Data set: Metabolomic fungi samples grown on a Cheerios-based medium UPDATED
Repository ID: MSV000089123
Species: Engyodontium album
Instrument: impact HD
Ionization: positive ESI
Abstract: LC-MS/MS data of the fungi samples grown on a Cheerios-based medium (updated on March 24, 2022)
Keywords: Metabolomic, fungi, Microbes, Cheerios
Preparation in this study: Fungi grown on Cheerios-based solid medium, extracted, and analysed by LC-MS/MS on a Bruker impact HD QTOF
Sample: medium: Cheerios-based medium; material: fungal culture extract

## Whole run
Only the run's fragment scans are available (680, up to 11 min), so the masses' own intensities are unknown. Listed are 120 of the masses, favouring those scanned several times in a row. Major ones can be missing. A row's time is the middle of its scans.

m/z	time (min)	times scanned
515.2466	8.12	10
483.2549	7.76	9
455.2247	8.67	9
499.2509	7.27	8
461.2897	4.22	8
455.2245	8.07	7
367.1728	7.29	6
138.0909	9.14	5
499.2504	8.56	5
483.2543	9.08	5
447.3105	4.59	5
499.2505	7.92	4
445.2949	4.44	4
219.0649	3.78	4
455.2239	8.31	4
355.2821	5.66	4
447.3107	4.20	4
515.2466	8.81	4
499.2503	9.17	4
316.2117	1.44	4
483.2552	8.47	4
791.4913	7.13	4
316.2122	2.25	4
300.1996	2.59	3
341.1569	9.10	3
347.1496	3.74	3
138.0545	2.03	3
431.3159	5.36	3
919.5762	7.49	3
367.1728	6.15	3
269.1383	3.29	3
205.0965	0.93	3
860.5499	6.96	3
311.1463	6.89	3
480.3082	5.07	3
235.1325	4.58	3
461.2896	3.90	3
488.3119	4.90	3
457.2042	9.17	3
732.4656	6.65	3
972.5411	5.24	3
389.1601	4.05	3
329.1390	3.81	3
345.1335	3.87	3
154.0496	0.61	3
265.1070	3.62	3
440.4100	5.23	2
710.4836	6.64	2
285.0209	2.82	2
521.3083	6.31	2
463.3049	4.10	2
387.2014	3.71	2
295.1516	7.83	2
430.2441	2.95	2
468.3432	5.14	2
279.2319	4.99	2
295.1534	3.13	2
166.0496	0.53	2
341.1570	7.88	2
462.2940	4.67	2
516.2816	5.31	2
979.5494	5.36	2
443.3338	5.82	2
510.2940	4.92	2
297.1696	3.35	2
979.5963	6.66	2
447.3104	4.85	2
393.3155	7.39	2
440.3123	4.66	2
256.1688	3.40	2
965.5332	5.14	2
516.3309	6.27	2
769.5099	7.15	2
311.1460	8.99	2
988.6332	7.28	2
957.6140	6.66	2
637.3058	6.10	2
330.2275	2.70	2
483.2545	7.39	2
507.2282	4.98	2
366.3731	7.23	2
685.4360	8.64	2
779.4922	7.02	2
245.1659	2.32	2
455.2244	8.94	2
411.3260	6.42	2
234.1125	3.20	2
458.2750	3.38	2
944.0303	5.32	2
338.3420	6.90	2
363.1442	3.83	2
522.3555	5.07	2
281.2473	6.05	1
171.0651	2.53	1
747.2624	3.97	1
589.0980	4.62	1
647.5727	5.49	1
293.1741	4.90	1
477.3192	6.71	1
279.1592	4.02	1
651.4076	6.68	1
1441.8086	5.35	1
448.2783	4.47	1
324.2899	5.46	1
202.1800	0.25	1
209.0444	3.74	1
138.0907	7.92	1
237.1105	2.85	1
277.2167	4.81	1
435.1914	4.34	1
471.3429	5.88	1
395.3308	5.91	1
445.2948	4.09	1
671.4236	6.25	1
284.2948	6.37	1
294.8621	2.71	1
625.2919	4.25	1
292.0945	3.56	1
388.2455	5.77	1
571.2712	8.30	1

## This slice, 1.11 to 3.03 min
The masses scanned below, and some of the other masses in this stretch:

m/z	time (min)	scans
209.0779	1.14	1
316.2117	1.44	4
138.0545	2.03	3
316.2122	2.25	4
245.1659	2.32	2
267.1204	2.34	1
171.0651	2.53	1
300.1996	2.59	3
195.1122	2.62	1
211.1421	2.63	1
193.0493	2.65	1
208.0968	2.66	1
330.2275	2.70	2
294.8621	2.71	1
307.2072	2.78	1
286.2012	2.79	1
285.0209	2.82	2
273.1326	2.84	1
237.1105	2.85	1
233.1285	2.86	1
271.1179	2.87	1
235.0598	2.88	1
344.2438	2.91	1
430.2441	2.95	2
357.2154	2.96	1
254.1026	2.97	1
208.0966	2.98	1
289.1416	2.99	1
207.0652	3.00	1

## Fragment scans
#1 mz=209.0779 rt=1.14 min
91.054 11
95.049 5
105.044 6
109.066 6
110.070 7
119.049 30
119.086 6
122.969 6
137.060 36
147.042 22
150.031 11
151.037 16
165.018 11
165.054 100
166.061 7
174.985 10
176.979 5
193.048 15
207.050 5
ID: By mass alone: 137.060 C8H9O2+, 105.044 C6H5N2+, 95.049 C6H7O+. No confident formula. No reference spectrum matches.

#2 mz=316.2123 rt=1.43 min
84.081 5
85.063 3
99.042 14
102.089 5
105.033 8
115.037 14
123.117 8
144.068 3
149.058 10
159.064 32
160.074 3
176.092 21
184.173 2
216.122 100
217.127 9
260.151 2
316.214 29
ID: [M+H]+ of C16H29NO5; best candidate, uncertain: COC(=O)CCC(=O)OCCN1C(C)(C)CC(O)CC1(C)C. Likely class: Fatty Acyls. A better scan would help confirm this.
Peak formulas, by exact mass:
- m/z 84.081 C5H10N+
- m/z 105.033 C7H5O+
- m/z 123.117 C9H15+ (loss of C7H15NO5)
- m/z 149.058 C9H9O2+
- m/z 159.064 C7H11O4+ (loss of C9H19NO)
- m/z 176.092 C7H14NO4+ (loss of C9H16O)
- m/z 216.122 C10H18NO4+ (loss of C6H12O)
- m/z 316.214 C16H30NO5+ (precursor)
Possible structures for C16H29NO5 [M+H]+ (probability):
- COC(=O)CCC(=O)OCCN1C(C)(C)CC(O)CC1(C)C, p=67%
- C=C(CC(=O)OC)OOCCN1C(C)(C)CC(O)CC1(C)C, p=3%
- other, p=30%

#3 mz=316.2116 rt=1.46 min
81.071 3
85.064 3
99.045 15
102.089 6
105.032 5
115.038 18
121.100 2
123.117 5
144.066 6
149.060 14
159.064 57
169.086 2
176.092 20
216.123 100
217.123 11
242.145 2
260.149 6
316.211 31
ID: [M+H]+ of C16H29NO5; best candidate, uncertain: COC(=O)CCC(=O)OCCN1C(C)(C)CC(O)CC1(C)C.
Peak formulas, by exact mass:
- m/z 99.045 C5H7O2+
- m/z 115.038 C5H7O3+
- m/z 123.117 C9H15+ (loss of C7H15NO5)
- m/z 149.060 C9H9O2+
- m/z 159.064 C7H11O4+ (loss of C9H19NO)
- m/z 176.092 C7H14NO4+ (loss of C9H16O)
- m/z 216.123 C10H18NO4+ (loss of C6H12O)
- m/z 260.149 C12H22NO5+ (loss of C4H8)
- m/z 316.211 C16H30NO5+ (precursor)
Possible structures for C16H29NO5 [M+H]+ (probability):
- COC(=O)CCC(=O)OCCN1C(C)(C)CC(O)CC1(C)C, p=51%
- C=C(CC(=O)OC)OOCCN1C(C)(C)CC(O)CC1(C)C, p=6%
- COC(=O)CCC(=O)OCCN1C(C)(C)CCC(O)C1(C)C, p=3%
- other, p=40%

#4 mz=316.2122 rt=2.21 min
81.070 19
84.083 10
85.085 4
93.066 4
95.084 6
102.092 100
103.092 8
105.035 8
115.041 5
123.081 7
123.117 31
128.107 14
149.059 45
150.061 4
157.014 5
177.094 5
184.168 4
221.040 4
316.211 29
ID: Ion C16H30NO5+, likely [M+H]+ of C16H29NO5; structure open. Likely class: Fatty Acyls.
Peak formulas, by exact mass:
- m/z 81.070 C6H9+
- m/z 102.092 C5H12NO+
- m/z 123.117 C9H15+ (loss of C7H15NO5)
- m/z 128.107 C7H14NO+ (loss of C9H16O4)
- m/z 149.059 C9H9O2+
- m/z 316.211 C16H30NO5+ (precursor)
Possible structures for C16H29NO5 [M+H]+ (probability):
- COC(=O)CCC(=O)OCCN1C(C)(C)CC(O)CC1(C)C, p=21%
- COC(=O)CCC(=O)OC1CC(C)(C)N(CCO)C(C)(C)C1 (in silico), p=6%
- other, p=73%

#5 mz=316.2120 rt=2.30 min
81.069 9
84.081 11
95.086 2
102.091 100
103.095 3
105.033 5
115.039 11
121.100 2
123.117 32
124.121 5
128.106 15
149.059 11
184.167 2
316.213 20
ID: Ion C16H30NO5+, likely [M+H]+ of C16H29NO5; structure open.
Peak formulas, by exact mass:
- m/z 81.069 C6H9+
- m/z 84.081 C5H10N+
- m/z 102.091 C5H12NO+
- m/z 105.033 C7H5O+
- m/z 115.039 C5H7O3+
- m/z 123.117 C9H15+ (loss of C7H15NO5)
- m/z 128.106 C7H14NO+ (loss of C9H16O4)
- m/z 149.059 C9H9O2+
- m/z 316.213 C16H30NO5+ (precursor)
Possible structures for C16H29NO5 [M+H]+ (probability):
- COC(=O)CCC(=O)OCCN1C(C)(C)CC(O)CC1(C)C, p=11%
- CC1(C)CC(OC(=O)CCCC(=O)O)CC(C)(C)N1CCO (in silico), p=3%
- COC(=O)CCC(=O)OC1CC(C)(C)N(CCO)C(C)(C)C1 (in silico), p=3%
- other, p=83%

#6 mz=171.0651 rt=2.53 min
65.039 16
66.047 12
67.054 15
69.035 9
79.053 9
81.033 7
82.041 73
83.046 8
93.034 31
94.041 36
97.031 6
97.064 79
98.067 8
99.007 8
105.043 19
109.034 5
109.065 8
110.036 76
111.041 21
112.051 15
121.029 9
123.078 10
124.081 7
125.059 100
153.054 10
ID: Ion C8H11O4+, likely [M+H]+ of C8H10O4; structure open.
Peak formulas, by exact mass:
- m/z 65.039 C5H5+ (loss of C3H6O4)
- m/z 67.054 C5H7+ (loss of C3H4O4)
- m/z 79.053 C6H7+ (loss of C2H4O4)
- m/z 81.033 C5H5O+ (loss of C3H6O3)
- m/z 93.034 C6H5O+ (loss of C2H6O3)
- m/z 94.041 C6H6O+•
- m/z 97.064 C6H9O+ (loss of C2H2O3)
- m/z 99.007 C4H3O3+ (loss of C4H8O)
- m/z 109.065 C7H9O+ (loss of CH2O3)
- m/z 110.036 C6H6O2+•
- m/z 121.029 C7H5O2+
- m/z 125.059 C7H9O2+ (loss of CH2O2)
- m/z 153.054 C8H9O3+ (loss of H2O)
Possible structures for C8H10O4 [M+H]+ (probability):
- Penicillic acid, C=C(C)C(=O)C(=CC(=O)O)OC, p=47%
- 5-hydroxy-4-methoxy-5-prop-1-en-2-ylfuran-2-one, C=C(C)C1(O)OC(=O)C=C1OC, p=8%
- Aspersclerotiorone G, C=C(OC)C1(O)OC(=O)C=C1C, p=6%
- 3-methoxy-6,6-dimethylpyran-2,5-dione, COC1=CC(=O)C(C)(C)OC1=O, p=5%
- other, p=34%

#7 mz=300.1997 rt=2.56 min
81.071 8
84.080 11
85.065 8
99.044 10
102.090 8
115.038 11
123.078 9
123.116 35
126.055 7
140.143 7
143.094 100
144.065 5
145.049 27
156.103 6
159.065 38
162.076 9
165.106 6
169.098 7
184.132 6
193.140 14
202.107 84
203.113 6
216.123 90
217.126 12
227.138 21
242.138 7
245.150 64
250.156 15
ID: By mass alone: 140.143 C9H18N+, 126.055 C6H8NO2+, 123.116 C9H15+, 99.044 C5H7O2+, 85.065 C5H9O+, 84.080 C5H10N+. No confident formula. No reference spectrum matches.

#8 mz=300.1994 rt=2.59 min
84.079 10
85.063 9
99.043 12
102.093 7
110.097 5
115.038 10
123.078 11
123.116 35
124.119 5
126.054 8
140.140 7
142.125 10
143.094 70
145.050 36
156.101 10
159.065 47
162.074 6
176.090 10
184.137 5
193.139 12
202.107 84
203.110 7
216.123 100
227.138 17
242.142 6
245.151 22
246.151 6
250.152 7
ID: By mass alone: 123.116 C9H15+, 110.097 C7H12N+. No confident formula. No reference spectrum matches.

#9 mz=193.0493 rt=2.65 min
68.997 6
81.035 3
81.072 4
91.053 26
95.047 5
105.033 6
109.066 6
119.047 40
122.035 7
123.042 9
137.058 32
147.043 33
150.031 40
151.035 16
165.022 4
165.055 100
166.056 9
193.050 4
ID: Ion formula C10H9O4+; adduct and structure open.
Peak formulas, by exact mass:
- m/z 68.997 C3HO2+ (loss of C7H8O2)
- m/z 91.053 C7H7+ (loss of C3H2O4)
- m/z 105.033 C7H5O+ (loss of C3H4O3)
- m/z 137.058 C8H9O2+ (loss of C2O2)
- m/z 147.043 C9H7O2+ (loss of CH2O2)
- m/z 150.031 C8H6O3+•
- m/z 165.055 C9H9O3+ (loss of CO)
- m/z 193.050 C10H9O4+ (precursor)

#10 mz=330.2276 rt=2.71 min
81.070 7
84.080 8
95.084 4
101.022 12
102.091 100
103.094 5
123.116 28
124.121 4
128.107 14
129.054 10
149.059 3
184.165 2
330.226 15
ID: Ion C17H32NO5+, likely [M+H]+ of C17H31NO5; structure open. Likely class: Fatty Acyls.
Peak formulas, by exact mass:
- m/z 81.070 C6H9+
- m/z 84.080 C5H10N+
- m/z 101.022 C4H5O3+
- m/z 102.091 C5H12NO+
- m/z 123.116 C9H15+
- m/z 128.107 C7H14NO+
- m/z 129.054 C6H9O3+
- m/z 330.226 C17H32NO5+ (precursor)
Possible structures for C17H31NO5 [M+H]+ (probability):
- CCOC(=O)CCC(=O)OC1CC(C)(C)N(CCO)C(C)(C)C1 (in silico), p=20%
- CCOC(=O)CCC(=O)OC(C)N1C(C)(C)CC(O)CC1(C)C, p=3%
- other, p=77%

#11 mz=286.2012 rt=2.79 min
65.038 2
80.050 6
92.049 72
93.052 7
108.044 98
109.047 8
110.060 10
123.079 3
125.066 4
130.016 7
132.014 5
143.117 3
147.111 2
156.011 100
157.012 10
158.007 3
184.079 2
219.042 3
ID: Ion formula C15H28NO4+; adduct and structure open. A better scan would help confirm this.
Peak formulas, by exact mass:
- m/z 80.050 C5H6N+
- m/z 92.049 C6H6N+
- m/z 108.044 C6H6NO+
- m/z 110.060 C6H8NO+ (loss of C9H20O3)

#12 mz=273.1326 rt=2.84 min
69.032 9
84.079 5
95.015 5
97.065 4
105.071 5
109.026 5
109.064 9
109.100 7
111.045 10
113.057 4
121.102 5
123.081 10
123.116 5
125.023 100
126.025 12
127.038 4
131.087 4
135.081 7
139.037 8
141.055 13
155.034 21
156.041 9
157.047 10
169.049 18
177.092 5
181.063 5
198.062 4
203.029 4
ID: Ion formula probably C13H21O6+.
Peak formulas, by exact mass:
- m/z 69.032 C4H5O+
- m/z 97.065 C6H9O+ (loss of C7H12O5)
- m/z 109.064 C7H9O+ (loss of C6H12O5)
- m/z 111.045 C6H7O2+ (loss of C7H14O4)
- m/z 123.116 C9H15+ (loss of C4H6O6)
- m/z 125.023 C6H5O3+ (loss of C7H16O3)
- m/z 127.038 C6H7O3+ (loss of C7H14O3)
- m/z 135.081 C9H11O+ (loss of C4H10O5)
- m/z 141.055 C7H9O3+ (loss of C6H12O3)
- m/z 155.034 C7H7O4+ (loss of C6H14O2)
- m/z 169.049 C8H9O4+ (loss of C5H12O2)

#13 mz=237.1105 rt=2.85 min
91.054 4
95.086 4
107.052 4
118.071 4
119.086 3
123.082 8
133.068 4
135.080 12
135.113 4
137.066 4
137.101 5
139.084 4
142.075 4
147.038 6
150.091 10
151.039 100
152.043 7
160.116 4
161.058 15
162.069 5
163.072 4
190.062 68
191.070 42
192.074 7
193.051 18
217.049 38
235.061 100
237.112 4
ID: Ion formula probably C13H17O4+.
Peak formulas, by exact mass:
- m/z 135.080 C9H11O+ (loss of C4H6O3)
- m/z 151.039 C8H7O3+ (loss of C5H10O)
- m/z 161.058 C10H9O2+ (loss of C3H8O2)
- m/z 190.062 C11H10O3+•
- m/z 191.070 C11H11O3+ (loss of C2H6O)
- m/z 237.112 C13H17O4+ (precursor)

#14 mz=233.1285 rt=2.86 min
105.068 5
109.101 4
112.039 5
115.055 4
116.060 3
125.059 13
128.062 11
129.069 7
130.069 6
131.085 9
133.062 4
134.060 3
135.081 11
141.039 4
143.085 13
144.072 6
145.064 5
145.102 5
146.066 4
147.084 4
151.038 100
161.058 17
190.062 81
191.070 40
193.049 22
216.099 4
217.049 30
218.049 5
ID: Ion formula probably C13H17N2O2+. Some main peaks are unassigned, so the spectrum may be mixed.

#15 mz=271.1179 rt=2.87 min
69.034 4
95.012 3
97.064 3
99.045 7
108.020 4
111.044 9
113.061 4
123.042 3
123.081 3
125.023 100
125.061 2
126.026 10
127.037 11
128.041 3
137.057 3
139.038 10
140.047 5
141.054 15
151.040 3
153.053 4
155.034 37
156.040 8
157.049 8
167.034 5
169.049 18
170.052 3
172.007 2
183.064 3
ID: Ion C13H19O6+, likely [M+H]+ of C13H18O6; structure open.
Peak formulas, by exact mass:
- m/z 111.044 C6H7O2+ (loss of C7H12O4)
- m/z 125.023 C6H5O3+ (loss of C7H14O3)
- m/z 139.038 C7H7O3+ (loss of C6H12O3)
- m/z 141.054 C7H9O3+ (loss of C6H10O3)
- m/z 153.053 C8H9O3+ (loss of C5H10O3)
- m/z 155.034 C7H7O4+ (loss of C6H12O2)
- m/z 157.049 C7H9O4+ (loss of C6H10O2)
- m/z 167.034 C8H7O4+ (loss of C5H12O2)
- m/z 169.049 C8H9O4+ (loss of C5H10O2)

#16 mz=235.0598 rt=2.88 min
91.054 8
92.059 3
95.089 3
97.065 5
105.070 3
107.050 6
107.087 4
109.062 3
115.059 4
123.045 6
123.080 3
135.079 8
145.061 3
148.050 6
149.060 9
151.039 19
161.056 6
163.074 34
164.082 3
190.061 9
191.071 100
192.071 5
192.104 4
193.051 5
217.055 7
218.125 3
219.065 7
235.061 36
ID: Ion formula C12H11O5+; adduct and structure open. A better scan would help confirm this.

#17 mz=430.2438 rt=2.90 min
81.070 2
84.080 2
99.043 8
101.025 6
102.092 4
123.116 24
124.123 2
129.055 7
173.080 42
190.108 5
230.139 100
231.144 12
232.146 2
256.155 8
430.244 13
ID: Ion C21H36NO8+, likely [M+H]+ of C21H35NO8; structure open.
Peak formulas, by exact mass:
- m/z 123.116 C9H15+
- m/z 129.055 C6H9O3+
- m/z 173.080 C8H13O4+
- m/z 230.139 C11H20NO4+
- m/z 430.244 C21H36NO8+ (precursor)
Possible structures for C21H35NO8 [M+H]+ (probability):
- CCOC(=O)CCC(=O)OCCN1C(C)(C)CC(OC(=O)CCC(=O)O)CC1(C)C (in silico), p=20%
- other, p=80%

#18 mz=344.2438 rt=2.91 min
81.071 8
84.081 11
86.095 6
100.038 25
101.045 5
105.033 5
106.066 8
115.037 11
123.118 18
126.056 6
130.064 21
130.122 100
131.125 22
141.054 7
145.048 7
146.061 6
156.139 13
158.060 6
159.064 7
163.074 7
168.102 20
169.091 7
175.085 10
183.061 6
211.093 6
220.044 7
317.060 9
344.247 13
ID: Ion formula probably C18H34NO5+.
Peak formulas, by exact mass:
- m/z 84.081 C5H10N+
- m/z 100.038 C4H6NO2+
- m/z 105.033 C7H5O+
- m/z 130.064 C9H8N+
- m/z 130.122 C7H16NO+
- m/z 141.054 C7H9O3+
- m/z 158.060 C10H8NO+
- m/z 159.064 C7H11O4+ (loss of C11H23NO)
- m/z 163.074 C10H11O2+
- m/z 168.102 C9H14NO2+ (loss of C9H20O3)

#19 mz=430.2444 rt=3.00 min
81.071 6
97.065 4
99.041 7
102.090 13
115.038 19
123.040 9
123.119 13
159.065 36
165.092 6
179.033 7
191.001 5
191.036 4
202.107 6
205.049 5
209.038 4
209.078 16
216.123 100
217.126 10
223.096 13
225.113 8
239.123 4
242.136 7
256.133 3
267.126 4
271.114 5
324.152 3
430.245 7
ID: Ion C21H36NO8+, likely [M+H]+ of C21H35NO8; structure open. A better scan would help confirm this.
Peak formulas, by exact mass:
- m/z 102.090 C5H12NO+
- m/z 115.038 C5H7O3+
- m/z 159.065 C7H11O4+
- m/z 179.033 C9H7O4+
- m/z 202.107 C9H16NO4+
- m/z 205.049 C11H9O4+
- m/z 216.123 C10H18NO4+
- m/z 223.096 C12H15O4+
- m/z 430.245 C21H36NO8+ (precursor)
Possible structures for C21H35NO8 [M+H]+ (probability):
- CCOC(=O)CCC(=O)OCCN1C(C)(C)CC(OC(=O)CCC(=O)O)CC1(C)C (in silico), p=17%
- other, p=83%

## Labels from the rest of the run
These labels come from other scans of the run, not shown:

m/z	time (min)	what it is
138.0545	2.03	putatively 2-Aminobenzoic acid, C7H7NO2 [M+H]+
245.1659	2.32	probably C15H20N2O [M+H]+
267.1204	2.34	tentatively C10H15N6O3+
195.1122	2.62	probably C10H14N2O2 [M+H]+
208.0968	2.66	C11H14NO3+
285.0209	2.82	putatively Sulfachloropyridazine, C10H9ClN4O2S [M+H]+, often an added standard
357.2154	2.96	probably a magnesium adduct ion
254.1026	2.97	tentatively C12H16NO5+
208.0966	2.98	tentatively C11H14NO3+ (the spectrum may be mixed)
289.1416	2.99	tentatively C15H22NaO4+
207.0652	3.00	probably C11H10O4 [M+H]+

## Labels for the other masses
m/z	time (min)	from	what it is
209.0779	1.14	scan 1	unassigned
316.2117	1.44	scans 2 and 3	tentatively COC(=O)CCC(=O)OCCN1C(C)(C)CC(O)CC1(C)C, C16H29NO5 [M+H]+, usually a lab contaminant
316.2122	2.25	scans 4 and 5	probably C16H29NO5 [M+H]+
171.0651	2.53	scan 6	probably C8H10O4 [M+H]+
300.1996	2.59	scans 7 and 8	unassigned
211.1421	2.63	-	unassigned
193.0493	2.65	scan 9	C10H9O4+
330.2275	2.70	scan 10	probably C17H31NO5 [M+H]+
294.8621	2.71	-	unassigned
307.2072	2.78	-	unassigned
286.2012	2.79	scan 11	probably C15H28NO4+
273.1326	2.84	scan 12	tentatively C13H21O6+
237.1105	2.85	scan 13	tentatively C13H17O4+
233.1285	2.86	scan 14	tentatively C13H17N2O2+ (the spectrum may be mixed)
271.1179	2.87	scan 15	probably C13H18O6 [M+H]+
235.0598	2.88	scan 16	probably C12H11O5+
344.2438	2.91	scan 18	tentatively C18H34NO5+
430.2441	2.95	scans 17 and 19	probably C21H35NO8 [M+H]+